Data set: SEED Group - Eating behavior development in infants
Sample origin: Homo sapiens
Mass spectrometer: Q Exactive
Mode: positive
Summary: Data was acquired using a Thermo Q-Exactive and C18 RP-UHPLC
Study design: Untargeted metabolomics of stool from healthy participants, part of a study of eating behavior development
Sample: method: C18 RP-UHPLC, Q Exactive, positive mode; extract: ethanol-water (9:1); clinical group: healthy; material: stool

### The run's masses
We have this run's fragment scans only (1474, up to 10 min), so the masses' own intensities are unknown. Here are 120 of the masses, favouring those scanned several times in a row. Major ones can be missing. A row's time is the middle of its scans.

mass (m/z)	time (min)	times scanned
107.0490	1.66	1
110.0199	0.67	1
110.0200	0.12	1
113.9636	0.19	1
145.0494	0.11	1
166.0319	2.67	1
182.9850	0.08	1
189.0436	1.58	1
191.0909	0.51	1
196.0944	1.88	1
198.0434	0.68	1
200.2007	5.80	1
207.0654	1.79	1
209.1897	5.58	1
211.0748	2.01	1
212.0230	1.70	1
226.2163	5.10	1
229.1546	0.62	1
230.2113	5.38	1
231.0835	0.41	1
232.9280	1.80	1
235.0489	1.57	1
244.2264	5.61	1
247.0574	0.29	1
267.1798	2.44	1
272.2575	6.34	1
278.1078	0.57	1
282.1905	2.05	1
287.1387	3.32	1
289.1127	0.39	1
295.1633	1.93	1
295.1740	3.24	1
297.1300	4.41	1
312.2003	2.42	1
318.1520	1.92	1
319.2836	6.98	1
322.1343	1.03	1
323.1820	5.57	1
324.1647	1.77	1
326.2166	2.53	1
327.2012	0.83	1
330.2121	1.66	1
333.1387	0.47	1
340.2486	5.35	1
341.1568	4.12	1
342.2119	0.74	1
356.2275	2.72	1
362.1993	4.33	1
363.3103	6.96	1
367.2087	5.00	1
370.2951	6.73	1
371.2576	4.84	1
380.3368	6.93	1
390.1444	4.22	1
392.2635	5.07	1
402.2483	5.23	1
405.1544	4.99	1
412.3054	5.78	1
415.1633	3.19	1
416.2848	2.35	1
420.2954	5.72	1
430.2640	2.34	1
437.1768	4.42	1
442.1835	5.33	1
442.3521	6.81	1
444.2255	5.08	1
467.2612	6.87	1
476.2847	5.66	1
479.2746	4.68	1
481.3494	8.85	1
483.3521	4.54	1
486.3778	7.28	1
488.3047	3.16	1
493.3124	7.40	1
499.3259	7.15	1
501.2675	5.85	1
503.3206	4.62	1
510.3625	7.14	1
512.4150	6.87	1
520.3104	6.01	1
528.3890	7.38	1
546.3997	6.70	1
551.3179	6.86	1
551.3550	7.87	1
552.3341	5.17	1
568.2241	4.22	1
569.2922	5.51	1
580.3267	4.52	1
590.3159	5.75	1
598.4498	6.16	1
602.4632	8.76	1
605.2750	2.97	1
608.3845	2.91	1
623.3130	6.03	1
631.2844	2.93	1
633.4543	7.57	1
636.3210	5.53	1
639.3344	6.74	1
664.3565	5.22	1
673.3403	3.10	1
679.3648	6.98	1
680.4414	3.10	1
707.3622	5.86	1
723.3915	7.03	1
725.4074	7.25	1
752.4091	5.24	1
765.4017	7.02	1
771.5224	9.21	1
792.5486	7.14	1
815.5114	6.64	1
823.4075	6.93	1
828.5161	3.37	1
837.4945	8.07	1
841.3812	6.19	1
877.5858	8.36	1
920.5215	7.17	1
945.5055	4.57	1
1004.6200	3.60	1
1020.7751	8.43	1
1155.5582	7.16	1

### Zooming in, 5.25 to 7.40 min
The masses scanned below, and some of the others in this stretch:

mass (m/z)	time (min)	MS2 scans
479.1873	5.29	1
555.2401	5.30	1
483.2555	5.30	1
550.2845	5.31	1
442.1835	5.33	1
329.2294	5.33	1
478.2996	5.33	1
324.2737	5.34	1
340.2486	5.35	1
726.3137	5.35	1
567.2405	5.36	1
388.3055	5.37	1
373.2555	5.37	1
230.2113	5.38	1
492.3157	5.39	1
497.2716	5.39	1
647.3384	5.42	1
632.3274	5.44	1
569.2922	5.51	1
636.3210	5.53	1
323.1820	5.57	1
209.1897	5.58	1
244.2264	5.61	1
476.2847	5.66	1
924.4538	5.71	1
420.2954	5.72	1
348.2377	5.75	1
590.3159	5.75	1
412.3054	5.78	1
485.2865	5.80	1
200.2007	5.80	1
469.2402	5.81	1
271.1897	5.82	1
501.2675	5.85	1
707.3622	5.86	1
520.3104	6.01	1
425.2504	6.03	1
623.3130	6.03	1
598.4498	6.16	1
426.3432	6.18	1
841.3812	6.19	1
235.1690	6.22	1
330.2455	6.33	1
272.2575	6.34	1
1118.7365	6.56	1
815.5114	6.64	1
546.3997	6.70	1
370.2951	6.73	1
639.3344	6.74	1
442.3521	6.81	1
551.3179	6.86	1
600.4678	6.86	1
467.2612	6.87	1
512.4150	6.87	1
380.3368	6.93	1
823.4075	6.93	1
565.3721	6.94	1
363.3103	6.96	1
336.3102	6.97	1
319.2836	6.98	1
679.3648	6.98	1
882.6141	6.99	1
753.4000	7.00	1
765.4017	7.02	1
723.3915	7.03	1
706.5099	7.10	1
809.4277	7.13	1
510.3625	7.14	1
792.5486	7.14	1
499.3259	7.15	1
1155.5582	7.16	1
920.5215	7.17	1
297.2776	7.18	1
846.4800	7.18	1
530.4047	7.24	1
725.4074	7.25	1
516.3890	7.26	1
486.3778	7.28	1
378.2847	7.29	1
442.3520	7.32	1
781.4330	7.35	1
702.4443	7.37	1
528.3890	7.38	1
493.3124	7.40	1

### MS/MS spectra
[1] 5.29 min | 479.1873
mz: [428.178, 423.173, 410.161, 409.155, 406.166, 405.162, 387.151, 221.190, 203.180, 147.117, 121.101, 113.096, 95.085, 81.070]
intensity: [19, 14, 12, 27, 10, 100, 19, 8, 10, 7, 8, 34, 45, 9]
By mass alone: 147.117 C11H15+, 113.096 C7H13O+, 95.085 C7H11+, 81.070 C6H9+.

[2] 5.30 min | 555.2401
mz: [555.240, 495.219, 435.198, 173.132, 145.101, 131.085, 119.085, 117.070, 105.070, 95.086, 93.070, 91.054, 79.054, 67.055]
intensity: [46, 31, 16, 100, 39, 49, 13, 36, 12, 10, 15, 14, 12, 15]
Ion C25H40NaO12+, likely [M+Na]+ of C25H40O12; structure open. This ion alone may not settle the call. Confidence 0.72.
Annotated peaks: 67.055 = C5H7+; 79.054 = C6H7+; 91.054 = C7H7+; 93.070 = C7H9+; 95.086 = C7H11+; 105.070 = C8H9+; 117.070 = C9H9+; 119.085 = C9H11+; 131.085 = C10H11+; 145.101 = C11H13+; 173.132 = C13H17+; 435.198 = C21H32NaO8+; 495.219 = C23H36NaO10+ (loss of C2H4O2); 555.240 = precursor

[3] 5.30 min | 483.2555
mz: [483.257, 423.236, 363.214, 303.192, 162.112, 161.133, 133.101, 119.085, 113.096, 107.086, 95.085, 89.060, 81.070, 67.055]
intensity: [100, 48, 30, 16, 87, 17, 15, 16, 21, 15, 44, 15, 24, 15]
Ion C23H40NaO9+, likely [M+Na]+ of C23H40O9; structure open. This ion alone may not settle the call. Confidence 0.78.
Annotated peaks: 67.055 = C5H7+; 81.070 = C6H9+; 89.060 = C4H9O2+; 95.085 = C7H11+; 107.086 = C8H11+; 113.096 = C7H13O+; 119.085 = C9H11+; 161.133 = C12H17+; 303.192 = C17H28NaO3+; 363.214 = C19H32NaO5+; 423.236 = C21H36NaO7+ (loss of C2H4O2); 483.257 = precursor

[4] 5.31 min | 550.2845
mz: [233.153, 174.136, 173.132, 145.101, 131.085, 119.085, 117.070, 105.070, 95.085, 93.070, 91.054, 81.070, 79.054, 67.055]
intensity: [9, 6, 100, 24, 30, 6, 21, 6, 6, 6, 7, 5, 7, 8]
Appears at about the same time as scan 2, and the two masses fit one molecule, C25H40O12, as [M+Na]+ there and [M+NH4]+ here. The ion is then C25H44NO12+.
Annotated peaks: 67.055 = C5H7+; 79.054 = C6H7+; 81.070 = C6H9+; 91.054 = C7H7+; 93.070 = C7H9+; 95.085 = C7H11+; 105.070 = C8H9+; 117.070 = C9H9+; 119.085 = C9H11+; 131.085 = C10H11+; 145.101 = C11H13+; 173.132 = C13H17+; 233.153 = C15H21O2+

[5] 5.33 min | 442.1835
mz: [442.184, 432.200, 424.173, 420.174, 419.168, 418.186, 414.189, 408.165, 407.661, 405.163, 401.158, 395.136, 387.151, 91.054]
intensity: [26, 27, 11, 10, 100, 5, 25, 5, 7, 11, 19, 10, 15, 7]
Precursor loses H2O to 424.173, CO to 414.189. By mass alone: 91.054 C7H7+.

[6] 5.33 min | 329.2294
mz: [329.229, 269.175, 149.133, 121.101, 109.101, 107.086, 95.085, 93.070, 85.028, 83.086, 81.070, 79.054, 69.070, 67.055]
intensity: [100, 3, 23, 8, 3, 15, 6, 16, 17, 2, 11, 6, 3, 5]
Tentatively CCCCCCCCOCCOCCOCCOCCO (C16H34O5, [M+Na]+). This ion alone may not settle the call. Confidence 0.58.
Annotated peaks: 67.055 = C5H7+; 69.070 = C5H9+; 79.054 = C6H7+; 81.070 = C6H9+; 83.086 = C6H11+; 85.028 = C4H5O2+; 93.070 = C7H9+; 95.085 = C7H11+; 107.086 = C8H11+; 109.101 = C8H13+; 149.133 = C11H17+; 329.229 = precursor

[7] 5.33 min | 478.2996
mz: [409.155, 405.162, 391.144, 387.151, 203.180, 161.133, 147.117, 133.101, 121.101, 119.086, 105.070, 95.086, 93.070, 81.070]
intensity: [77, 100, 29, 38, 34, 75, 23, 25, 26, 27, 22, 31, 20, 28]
Elutes with scan 3, and together they fit one molecule, C23H40O9, as [M+Na]+ there and [M+NH4]+ here. That would make the ion C23H44NO9+.
Annotated peaks: 81.070 = C6H9+; 93.070 = C7H9+; 95.086 = C7H11+; 105.070 = C8H9+; 119.086 = C9H11+; 147.117 = C11H15+; 161.133 = C12H17+; 203.180 = C15H23+

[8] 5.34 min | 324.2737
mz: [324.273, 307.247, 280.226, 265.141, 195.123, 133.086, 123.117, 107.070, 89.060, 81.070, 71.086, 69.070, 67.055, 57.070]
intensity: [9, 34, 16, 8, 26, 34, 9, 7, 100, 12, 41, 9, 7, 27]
Comes out with scan 6, and together they fit one molecule, C16H34O5, as [M+Na]+ there and [M+NH4]+ here. Tentatively CCCCCCCCOCCOCCOCCOCCO (C16H34O5, [M+NH4]+). Confidence 0.62. Class: Organooxygen compounds.
Structure candidates for C16H34O5 [M+NH4]+, most likely first: CCCCCCCCOCCOCCOCCOCCO, p=62%; something else, p=38%
Annotated peaks: 57.070 = C4H9+; 67.055 = C5H7+; 69.070 = C5H9+; 71.086 = C5H11+; 81.070 = C6H9+; 89.060 = C4H9O2+; 107.070 = C4H11O3+; 123.117 = C9H15+; 195.123 = C8H19O5+; 307.247 = C16H35O5+ (loss of NH3); 324.273 = precursor

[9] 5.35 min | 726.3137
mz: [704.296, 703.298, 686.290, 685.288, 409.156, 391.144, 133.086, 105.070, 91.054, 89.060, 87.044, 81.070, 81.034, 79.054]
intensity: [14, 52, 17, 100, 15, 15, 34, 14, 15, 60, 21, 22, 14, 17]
By mass alone: 105.070 C8H9+, 91.054 C7H7+, 89.060 C4H9O2+, 87.044 C4H7O2+, 81.070 C6H9+, 81.034 C5H5O+, 79.054 C6H7+.

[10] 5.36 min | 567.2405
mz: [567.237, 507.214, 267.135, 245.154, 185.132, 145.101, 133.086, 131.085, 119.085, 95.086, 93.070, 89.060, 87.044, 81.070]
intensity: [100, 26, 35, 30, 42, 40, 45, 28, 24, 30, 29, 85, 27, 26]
By mass alone: 145.101 C11H13+, 131.085 C10H11+, 119.085 C9H11+, 95.086 C7H11+, 93.070 C7H9+, 89.060 C4H9O2+, 87.044 C4H7O2+, 81.070 C6H9+. Tentative formulas, best first: C26H40NaO12+ 0.25; C23H39N2O14+ 0.13.

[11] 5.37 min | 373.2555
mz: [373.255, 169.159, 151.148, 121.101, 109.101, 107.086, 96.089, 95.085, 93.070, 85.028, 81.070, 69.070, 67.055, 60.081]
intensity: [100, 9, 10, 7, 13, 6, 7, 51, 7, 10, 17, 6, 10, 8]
Ion C18H38NaO6+, likely [M+Na]+ of C18H38O6; structure open. This ion alone may not settle the call. Confidence 0.79.
Annotated peaks: 67.055 = C5H7+; 69.070 = C5H9+; 81.070 = C6H9+; 85.028 = C4H5O2+; 93.070 = C7H9+; 95.085 = C7H11+; 107.086 = C8H11+; 109.101 = C8H13+; 151.148 = C11H19+; 169.159 = C11H21O+; 373.255 = precursor

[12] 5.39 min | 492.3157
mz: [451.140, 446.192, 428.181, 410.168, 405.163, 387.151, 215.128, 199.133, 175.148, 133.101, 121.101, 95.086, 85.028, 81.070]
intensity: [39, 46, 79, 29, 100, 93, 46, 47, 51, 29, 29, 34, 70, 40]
Ion C24H46NO9+, likely [M+NH4]+ of C24H42O9; structure open. This scan alone may not settle the call. Confidence 0.87.
Structure candidates for C24H42O9 [M+NH4]+, most likely first: CCCCCCC(CC=CCCCCCCCC(=O)O)OC1OC(C(=O)O)C(O)C(O)C1O (in silico), p=7%; CCCCCCCCC=CC(CCCCCCC(=O)O)OC1OC(C(=O)O)C(O)C(O)C1O (in silico), p=3%; something else, p=90%
Annotated peaks: 81.070 = C6H9+; 85.028 = C4H5O2+; 95.086 = C7H11+; 175.148 = C13H19+; 199.133 = C11H19O3+; 215.128 = C11H19O4+

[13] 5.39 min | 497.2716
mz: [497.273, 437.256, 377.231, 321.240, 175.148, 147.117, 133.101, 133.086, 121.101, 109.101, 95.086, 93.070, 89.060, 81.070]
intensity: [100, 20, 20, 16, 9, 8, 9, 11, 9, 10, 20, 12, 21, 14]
Appears at about the same time as scan 12, and the two masses fit one molecule, C24H42O9, as [M+NH4]+ there and [M+Na]+ here. That would make the ion C24H42NaO9+.
Annotated peaks: 81.070 = C6H9+; 89.060 = C4H9O2+; 93.070 = C7H9+; 95.086 = C7H11+; 109.101 = C8H13+; 147.117 = C11H15+; 175.148 = C13H19+; 321.240 = C18H34NaO3+; 497.273 = precursor

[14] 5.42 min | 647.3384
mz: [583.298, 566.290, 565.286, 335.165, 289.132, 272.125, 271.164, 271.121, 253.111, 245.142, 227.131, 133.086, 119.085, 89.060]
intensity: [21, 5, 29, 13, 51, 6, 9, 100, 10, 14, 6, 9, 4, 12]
By mass alone: 89.060 C4H9O2+.

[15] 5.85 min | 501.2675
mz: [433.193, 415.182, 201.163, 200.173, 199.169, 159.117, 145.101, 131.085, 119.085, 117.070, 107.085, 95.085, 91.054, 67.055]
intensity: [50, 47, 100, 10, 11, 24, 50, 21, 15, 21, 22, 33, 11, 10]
Tentative composition C25H41O10+. This scan alone may not settle the call. Confidence 0.75.
Annotated peaks: 67.055 = C5H7+; 91.054 = C7H7+; 95.085 = C7H11+; 107.085 = C8H11+; 117.070 = C9H9+; 119.085 = C9H11+; 131.085 = C10H11+; 145.101 = C11H13+; 159.117 = C12H15+; 199.169 = C12H23O2+; 201.163 = C15H21+

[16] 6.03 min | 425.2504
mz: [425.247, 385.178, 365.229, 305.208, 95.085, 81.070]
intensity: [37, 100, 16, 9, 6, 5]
The ion is C21H38NaO7+. This scan alone may not settle the call. Much of the strong signal is not assigned to this ion.

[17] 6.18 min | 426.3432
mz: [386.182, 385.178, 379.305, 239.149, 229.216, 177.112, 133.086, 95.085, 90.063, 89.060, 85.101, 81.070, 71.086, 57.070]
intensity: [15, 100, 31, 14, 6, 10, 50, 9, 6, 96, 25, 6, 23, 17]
By mass alone: 95.085 C7H11+, 89.060 C4H9O2+, 85.101 C6H13+, 81.070 C6H9+, 71.086 C5H11+, 57.070 C4H9+.

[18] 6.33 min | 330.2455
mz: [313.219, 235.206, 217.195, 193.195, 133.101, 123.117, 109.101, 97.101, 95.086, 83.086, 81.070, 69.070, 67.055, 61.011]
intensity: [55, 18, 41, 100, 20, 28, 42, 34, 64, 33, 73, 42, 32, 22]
Precursor loses NH3 to 313.219. Tentative formulas, best first: C18H36NO2S+ 0.69. The first would be C18H35NO2S as [M+H]+. Assuming C18H36NO2S+: assigned ions: 313.219 C18H33O2S+, 235.206 C16H27O+, 217.195 C16H25+, 193.195 C14H25+, 123.117 C9H15+, 109.101 C8H13+, 97.101 C7H13+, 95.086 C7H11+, 83.086 C6H11+, 81.070 C6H9+, 69.070 C5H9+, 67.055 C5H7+, 61.011 C2H5S+.

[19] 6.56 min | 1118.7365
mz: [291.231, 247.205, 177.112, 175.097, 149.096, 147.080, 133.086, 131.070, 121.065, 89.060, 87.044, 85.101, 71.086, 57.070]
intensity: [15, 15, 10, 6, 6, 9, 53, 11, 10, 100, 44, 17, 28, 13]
By mass alone: 149.096 C10H13O+, 131.070 C6H11O3+, 121.065 C8H9O+, 89.060 C4H9O2+, 87.044 C4H7O2+, 85.101 C6H13+, 71.086 C5H11+, 57.070 C4H9+.

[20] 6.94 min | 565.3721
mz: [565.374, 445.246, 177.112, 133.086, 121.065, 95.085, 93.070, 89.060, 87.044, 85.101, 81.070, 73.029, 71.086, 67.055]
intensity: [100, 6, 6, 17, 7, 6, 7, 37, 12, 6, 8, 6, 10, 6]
Tentative formulas, best first: C32H53O8+ 0.76. Assuming C32H53O8+: fragments: 121.065 C8H9O+, 95.085 C7H11+, 93.070 C7H9+, 87.044 C4H7O2+, 85.101 C6H13+, 81.070 C6H9+, 73.029 C3H5O2+, 71.086 C5H11+, 67.055 C5H7+.

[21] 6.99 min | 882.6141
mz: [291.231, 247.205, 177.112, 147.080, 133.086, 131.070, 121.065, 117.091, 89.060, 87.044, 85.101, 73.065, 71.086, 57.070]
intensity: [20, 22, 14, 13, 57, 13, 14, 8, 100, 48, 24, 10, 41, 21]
By mass alone: 131.070 C6H11O3+, 121.065 C8H9O+, 117.091 C6H13O2+, 89.060 C4H9O2+, 87.044 C4H7O2+, 85.101 C6H13+, 73.065 C4H9O+, 71.086 C5H11+, 57.070 C4H9+.

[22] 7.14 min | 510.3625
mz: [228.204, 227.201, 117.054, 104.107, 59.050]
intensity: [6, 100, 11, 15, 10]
Ion C25H52NO9+, likely [M+NH4]+ of C25H48O9; structure open. Confidence 0.75.
Structure candidates for C25H48O9 [M+NH4]+, most likely first: CCCCCCCCCCCC(=O)OCCOCCOCCOCCOCCOCCC(=O)O, p=28%; CCCCCCCCCCCC(=O)OCCOCCOCCOCCOCCOCC(=O)OC, p=17%; something else, p=55%
Annotated peaks: 59.050 = C3H7O+; 117.054 = C5H9O3+; 227.201 = C14H27O2+

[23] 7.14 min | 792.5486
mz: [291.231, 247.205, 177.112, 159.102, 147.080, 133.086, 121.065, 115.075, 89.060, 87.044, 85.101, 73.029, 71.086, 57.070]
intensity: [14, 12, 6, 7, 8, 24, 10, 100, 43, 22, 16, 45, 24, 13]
By mass alone: 159.102 C8H15O3+, 121.065 C8H9O+, 115.075 C6H11O2+, 89.060 C4H9O2+, 87.044 C4H7O2+, 85.101 C6H13+, 73.029 C3H5O2+, 71.086 C5H11+, 57.070 C4H9+.

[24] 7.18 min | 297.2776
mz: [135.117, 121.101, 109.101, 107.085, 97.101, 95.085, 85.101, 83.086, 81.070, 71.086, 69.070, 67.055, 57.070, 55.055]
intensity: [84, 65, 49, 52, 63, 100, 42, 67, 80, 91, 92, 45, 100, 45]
The ion is C19H37O2+. Confidence 1.00.
Annotated peaks: 55.055 = C4H7+; 57.070 = C4H9+; 67.055 = C5H7+; 69.070 = C5H9+; 71.086 = C5H11+; 81.070 = C6H9+; 83.086 = C6H11+; 85.101 = C6H13+; 95.085 = C7H11+; 97.101 = C7H13+; 107.085 = C8H11+; 109.101 = C8H13+; 135.117 = C10H15+

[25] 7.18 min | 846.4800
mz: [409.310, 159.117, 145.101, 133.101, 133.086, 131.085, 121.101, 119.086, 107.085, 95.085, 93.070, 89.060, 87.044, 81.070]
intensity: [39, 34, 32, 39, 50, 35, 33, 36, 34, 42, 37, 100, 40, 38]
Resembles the [M+NH4]+ spectrum of Bayogenin-3-O-beta-D-Glucuronopyranoside-28-O-beta-D-glucopyranosyl ester (CC1(C)CCC2(C(=O)OC3OC(CO)C(O)C(O)C3O)CCC3(C)C(=CCC4C5(C)CC(O)C(OC6OC(C(=O)O)C(O)C(O)C6O)C(C)(CO)C5CCC43C)C2C1, m/z 844.4689); the precursor differs by +H2. So [M+NH4]+ of C42H68O16. The scaffold is a hypothesis.
Annotated peaks: 81.070 = C6H9+; 87.044 = C4H7O2+; 93.070 = C7H9+; 95.085 = C7H11+; 107.085 = C8H11+; 119.086 = C9H11+; 131.085 = C10H11+; 145.101 = C11H13+; 159.117 = C12H15+

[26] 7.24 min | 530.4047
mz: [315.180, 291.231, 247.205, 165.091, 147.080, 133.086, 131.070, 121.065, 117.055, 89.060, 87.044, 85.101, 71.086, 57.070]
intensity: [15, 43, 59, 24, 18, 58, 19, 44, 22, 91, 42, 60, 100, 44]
Ion C29H56NO7+, likely [M+NH4]+ of C29H52O7; structure open. Confidence 0.98.
Structure candidates for C29H52O7 [M+NH4]+, most likely first: CCCCCCCCCc1ccc(OCCOCCOCCOCCOCCOCCOCC)cc1, p=6%; CCCCCCCCCCCc1ccc(OCCOCCOCCOCCOCCOCCO)cc1 (in silico), p=5%; something else, p=89%
Annotated peaks: 57.070 = C4H9+; 71.086 = C5H11+; 85.101 = C6H13+; 87.044 = C4H7O2+; 117.055 = C5H9O3+; 121.065 = C8H9O+; 131.070 = C6H11O3+; 147.080 = C10H11O+; 165.091 = C10H13O2+; 247.205 = C17H27O+; 291.231 = C19H31O2+; 315.180 = C16H27O6+

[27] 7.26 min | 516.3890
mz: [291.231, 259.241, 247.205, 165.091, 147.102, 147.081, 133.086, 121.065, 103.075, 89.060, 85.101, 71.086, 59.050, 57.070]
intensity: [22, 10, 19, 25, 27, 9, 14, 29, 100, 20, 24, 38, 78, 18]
Tentative formulas, best first: C28H54NO7+ 0.84. Assuming C28H54NO7+: assigned product ions: 259.241 C19H31+, 247.205 C17H27O+, 165.091 C10H13O2+, 147.102 C7H15O3+, 147.081 C10H11O+, 121.065 C8H9O+, 103.075 C5H11O2+, 85.101 C6H13+, 71.086 C5H11+, 59.050 C3H7O+, 57.070 C4H9+.

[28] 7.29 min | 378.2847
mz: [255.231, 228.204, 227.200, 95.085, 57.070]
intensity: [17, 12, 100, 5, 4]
Ion C19H40NO6+, likely [M+NH4]+ of C19H36O6; structure open. Confidence 0.93.
Structure candidates for C19H36O6 [M+NH4]+, most likely first: 3-[2-(2-dodecanoyloxyethoxy)ethoxy]propanoic acid, CCCCCCCCCCCC(=O)OCCOCCOCCC(=O)O, p=33%; 2-[2-(2-methoxy-2-oxoethoxy)ethoxy]ethyl dodecanoate, CCCCCCCCCCCC(=O)OCCOCCOCC(=O)OC, p=13%; something else, p=54%
Annotated peaks: 57.070 = C4H9+; 95.085 = C7H11+; 227.200 = C14H27O2+; 255.231 = C16H31O2+

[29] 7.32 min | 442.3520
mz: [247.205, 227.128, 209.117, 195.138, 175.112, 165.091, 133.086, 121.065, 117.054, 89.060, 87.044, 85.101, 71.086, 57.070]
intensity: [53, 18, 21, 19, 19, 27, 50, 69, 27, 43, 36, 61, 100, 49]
Ion C25H48NO5+, likely [M+NH4]+ of C25H44O5; structure open. Confidence 0.96.
Annotated peaks: 57.070 = C4H9+; 71.086 = C5H11+; 85.101 = C6H13+; 87.044 = C4H7O2+; 117.054 = C5H9O3+; 121.065 = C8H9O+; 165.091 = C10H13O2+; 175.112 = C12H15O+; 195.138 = C12H19O2+; 209.117 = C12H17O3+; 227.128 = C12H19O4+

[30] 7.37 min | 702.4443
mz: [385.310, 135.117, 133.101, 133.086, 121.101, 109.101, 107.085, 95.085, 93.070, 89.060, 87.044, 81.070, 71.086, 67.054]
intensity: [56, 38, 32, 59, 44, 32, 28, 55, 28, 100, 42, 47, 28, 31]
By mass alone: 135.117 C10H15+, 109.101 C8H13+, 107.085 C8H11+, 95.085 C7H11+, 93.070 C7H9+, 89.060 C4H9O2+, 87.044 C4H7O2+, 81.070 C6H9+, 71.086 C5H11+, 67.054 C5H7+. Tentative formulas, best first: C36H64NO12+ 0.11.

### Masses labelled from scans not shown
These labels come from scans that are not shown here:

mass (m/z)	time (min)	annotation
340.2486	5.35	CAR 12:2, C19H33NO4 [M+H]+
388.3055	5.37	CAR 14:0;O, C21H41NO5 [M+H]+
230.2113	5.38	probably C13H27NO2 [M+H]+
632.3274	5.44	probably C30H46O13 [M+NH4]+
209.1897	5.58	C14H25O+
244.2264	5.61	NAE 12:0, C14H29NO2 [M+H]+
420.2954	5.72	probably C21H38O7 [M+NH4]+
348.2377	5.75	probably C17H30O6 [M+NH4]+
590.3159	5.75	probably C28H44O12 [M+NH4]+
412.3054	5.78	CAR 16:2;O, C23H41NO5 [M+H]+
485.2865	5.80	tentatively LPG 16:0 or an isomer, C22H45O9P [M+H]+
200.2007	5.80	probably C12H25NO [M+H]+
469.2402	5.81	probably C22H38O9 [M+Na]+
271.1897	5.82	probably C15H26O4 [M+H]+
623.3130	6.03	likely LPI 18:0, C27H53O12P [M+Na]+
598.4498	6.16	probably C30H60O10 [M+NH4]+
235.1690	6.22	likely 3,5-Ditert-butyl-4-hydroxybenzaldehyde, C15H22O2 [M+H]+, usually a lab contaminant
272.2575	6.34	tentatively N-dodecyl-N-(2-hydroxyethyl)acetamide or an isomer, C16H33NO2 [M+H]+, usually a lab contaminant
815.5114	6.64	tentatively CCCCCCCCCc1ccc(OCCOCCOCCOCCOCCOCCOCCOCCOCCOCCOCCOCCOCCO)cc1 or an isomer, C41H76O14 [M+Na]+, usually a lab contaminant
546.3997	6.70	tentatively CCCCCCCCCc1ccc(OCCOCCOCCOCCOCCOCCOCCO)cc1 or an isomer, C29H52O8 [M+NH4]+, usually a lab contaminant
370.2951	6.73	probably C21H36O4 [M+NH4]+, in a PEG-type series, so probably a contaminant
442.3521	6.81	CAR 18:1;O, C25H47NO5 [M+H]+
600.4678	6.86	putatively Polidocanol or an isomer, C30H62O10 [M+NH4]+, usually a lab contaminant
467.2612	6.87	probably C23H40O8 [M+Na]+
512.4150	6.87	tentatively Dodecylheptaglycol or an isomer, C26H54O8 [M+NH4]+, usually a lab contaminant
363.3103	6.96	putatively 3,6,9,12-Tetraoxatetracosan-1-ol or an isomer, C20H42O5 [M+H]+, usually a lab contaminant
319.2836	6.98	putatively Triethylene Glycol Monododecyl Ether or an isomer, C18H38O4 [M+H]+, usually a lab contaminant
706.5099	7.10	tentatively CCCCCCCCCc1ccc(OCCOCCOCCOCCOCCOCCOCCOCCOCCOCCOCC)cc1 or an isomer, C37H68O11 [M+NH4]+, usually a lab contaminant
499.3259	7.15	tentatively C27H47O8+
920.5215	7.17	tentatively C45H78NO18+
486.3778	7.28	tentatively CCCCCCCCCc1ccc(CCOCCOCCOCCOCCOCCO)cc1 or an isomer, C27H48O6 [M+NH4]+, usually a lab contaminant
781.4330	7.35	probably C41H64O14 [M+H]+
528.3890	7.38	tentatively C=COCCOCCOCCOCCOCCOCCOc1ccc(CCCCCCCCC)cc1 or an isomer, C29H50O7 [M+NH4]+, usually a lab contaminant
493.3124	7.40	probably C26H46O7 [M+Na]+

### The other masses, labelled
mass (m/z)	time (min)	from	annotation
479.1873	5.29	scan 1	unlabelled
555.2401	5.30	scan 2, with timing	probably [M+Na]+ of the molecule that gives 550.2845 (C25H40O12)
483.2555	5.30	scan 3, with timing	probably [M+Na]+ of the molecule that gives 478.2996 (C23H40O9)
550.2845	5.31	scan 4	probably C25H40O12 [M+NH4]+
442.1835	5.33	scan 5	unlabelled
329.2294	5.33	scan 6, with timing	probably [M+Na]+ of the molecule that gives 324.2737 (tentatively CCCCCCCCOCCOCCOCCOCCO), usually a lab contaminant
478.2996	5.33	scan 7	probably C23H40O9 [M+NH4]+
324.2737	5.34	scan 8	tentatively CCCCCCCCOCCOCCOCCOCCO, C16H34O5 [M+NH4]+, usually a lab contaminant
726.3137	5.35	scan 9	unlabelled
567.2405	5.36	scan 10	unlabelled
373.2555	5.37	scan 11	probably C18H38O6 [M+Na]+
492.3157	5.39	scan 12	probably C24H42O9 [M+NH4]+
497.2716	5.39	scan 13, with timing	probably [M+Na]+ of the molecule that gives 492.3157 (C24H42O9)
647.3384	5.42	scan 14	unlabelled
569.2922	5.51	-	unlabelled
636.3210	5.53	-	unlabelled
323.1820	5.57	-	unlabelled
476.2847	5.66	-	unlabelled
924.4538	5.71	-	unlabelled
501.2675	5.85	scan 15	tentatively C25H41O10+
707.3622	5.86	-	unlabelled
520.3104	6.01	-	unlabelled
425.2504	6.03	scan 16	probably C21H38NaO7+ (the spectrum may be mixed)
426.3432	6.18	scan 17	unlabelled
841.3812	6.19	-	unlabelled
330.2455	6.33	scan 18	unlabelled
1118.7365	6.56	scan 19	unlabelled
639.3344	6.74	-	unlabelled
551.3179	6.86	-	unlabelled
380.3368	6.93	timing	probably [M+NH4]+ of the molecule that gives 363.3103 (putatively 3,6,9,12-Tetraoxatetracosan-1-ol or an isomer), usually a lab contaminant
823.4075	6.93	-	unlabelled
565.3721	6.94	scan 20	unlabelled
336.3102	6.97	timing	probably [M+NH4]+ of the molecule that gives 319.2836 (putatively Triethylene Glycol Monododecyl Ether or an isomer), usually a lab contaminant
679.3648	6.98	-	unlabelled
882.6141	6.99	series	likely an ethoxylated polymer, one of a series 44.026 Da apart in neutral mass
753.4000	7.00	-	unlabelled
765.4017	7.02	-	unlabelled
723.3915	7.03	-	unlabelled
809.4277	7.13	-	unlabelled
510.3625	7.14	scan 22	probably C25H48O9 [M+NH4]+
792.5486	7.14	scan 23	unlabelled
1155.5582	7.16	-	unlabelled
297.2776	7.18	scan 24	C19H37O2+
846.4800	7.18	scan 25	probably C42H68O16 [M+NH4]+
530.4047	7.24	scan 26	probably C29H52O7 [M+NH4]+, in a PEG-type series, so probably a contaminant
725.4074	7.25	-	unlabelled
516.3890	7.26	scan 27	unlabelled
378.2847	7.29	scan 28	probably C19H36O6 [M+NH4]+
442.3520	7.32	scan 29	probably C25H44O5 [M+NH4]+, in a PEG-type series, so probably a contaminant
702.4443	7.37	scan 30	unlabelled

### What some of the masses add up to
- At 5.31 min, 2 masses probably come from one molecule, C25H40O12: 550.2845 [M+NH4]+ and 555.2401 [M+Na]+.
- At 5.33 min, 2 masses probably come from one molecule, C23H40O9: 478.2996 [M+NH4]+ and 483.2555 [M+Na]+.
- At 5.34 min, 2 masses probably come from one molecule, tentatively CCCCCCCCOCCOCCOCCOCCO (C16H34O5), usually a lab contaminant: 324.2737 [M+NH4]+ and 329.2294 [M+Na]+.
- At 5.39 min, 2 masses probably come from one molecule, C24H42O9: 492.3157 [M+NH4]+ and 497.2716 [M+Na]+.
- At 6.96 min, 2 masses probably come from one molecule, putatively 3,6,9,12-Tetraoxatetracosan-1-ol or an isomer (C20H42O5), usually a lab contaminant: 363.3103 [M+H]+ and 380.3368 [M+NH4]+.
- At 6.98 min, 2 masses probably come from one molecule, putatively Triethylene Glycol Monododecyl Ether or an isomer (C18H38O4), usually a lab contaminant: 319.2836 [M+H]+ and 336.3102 [M+NH4]+.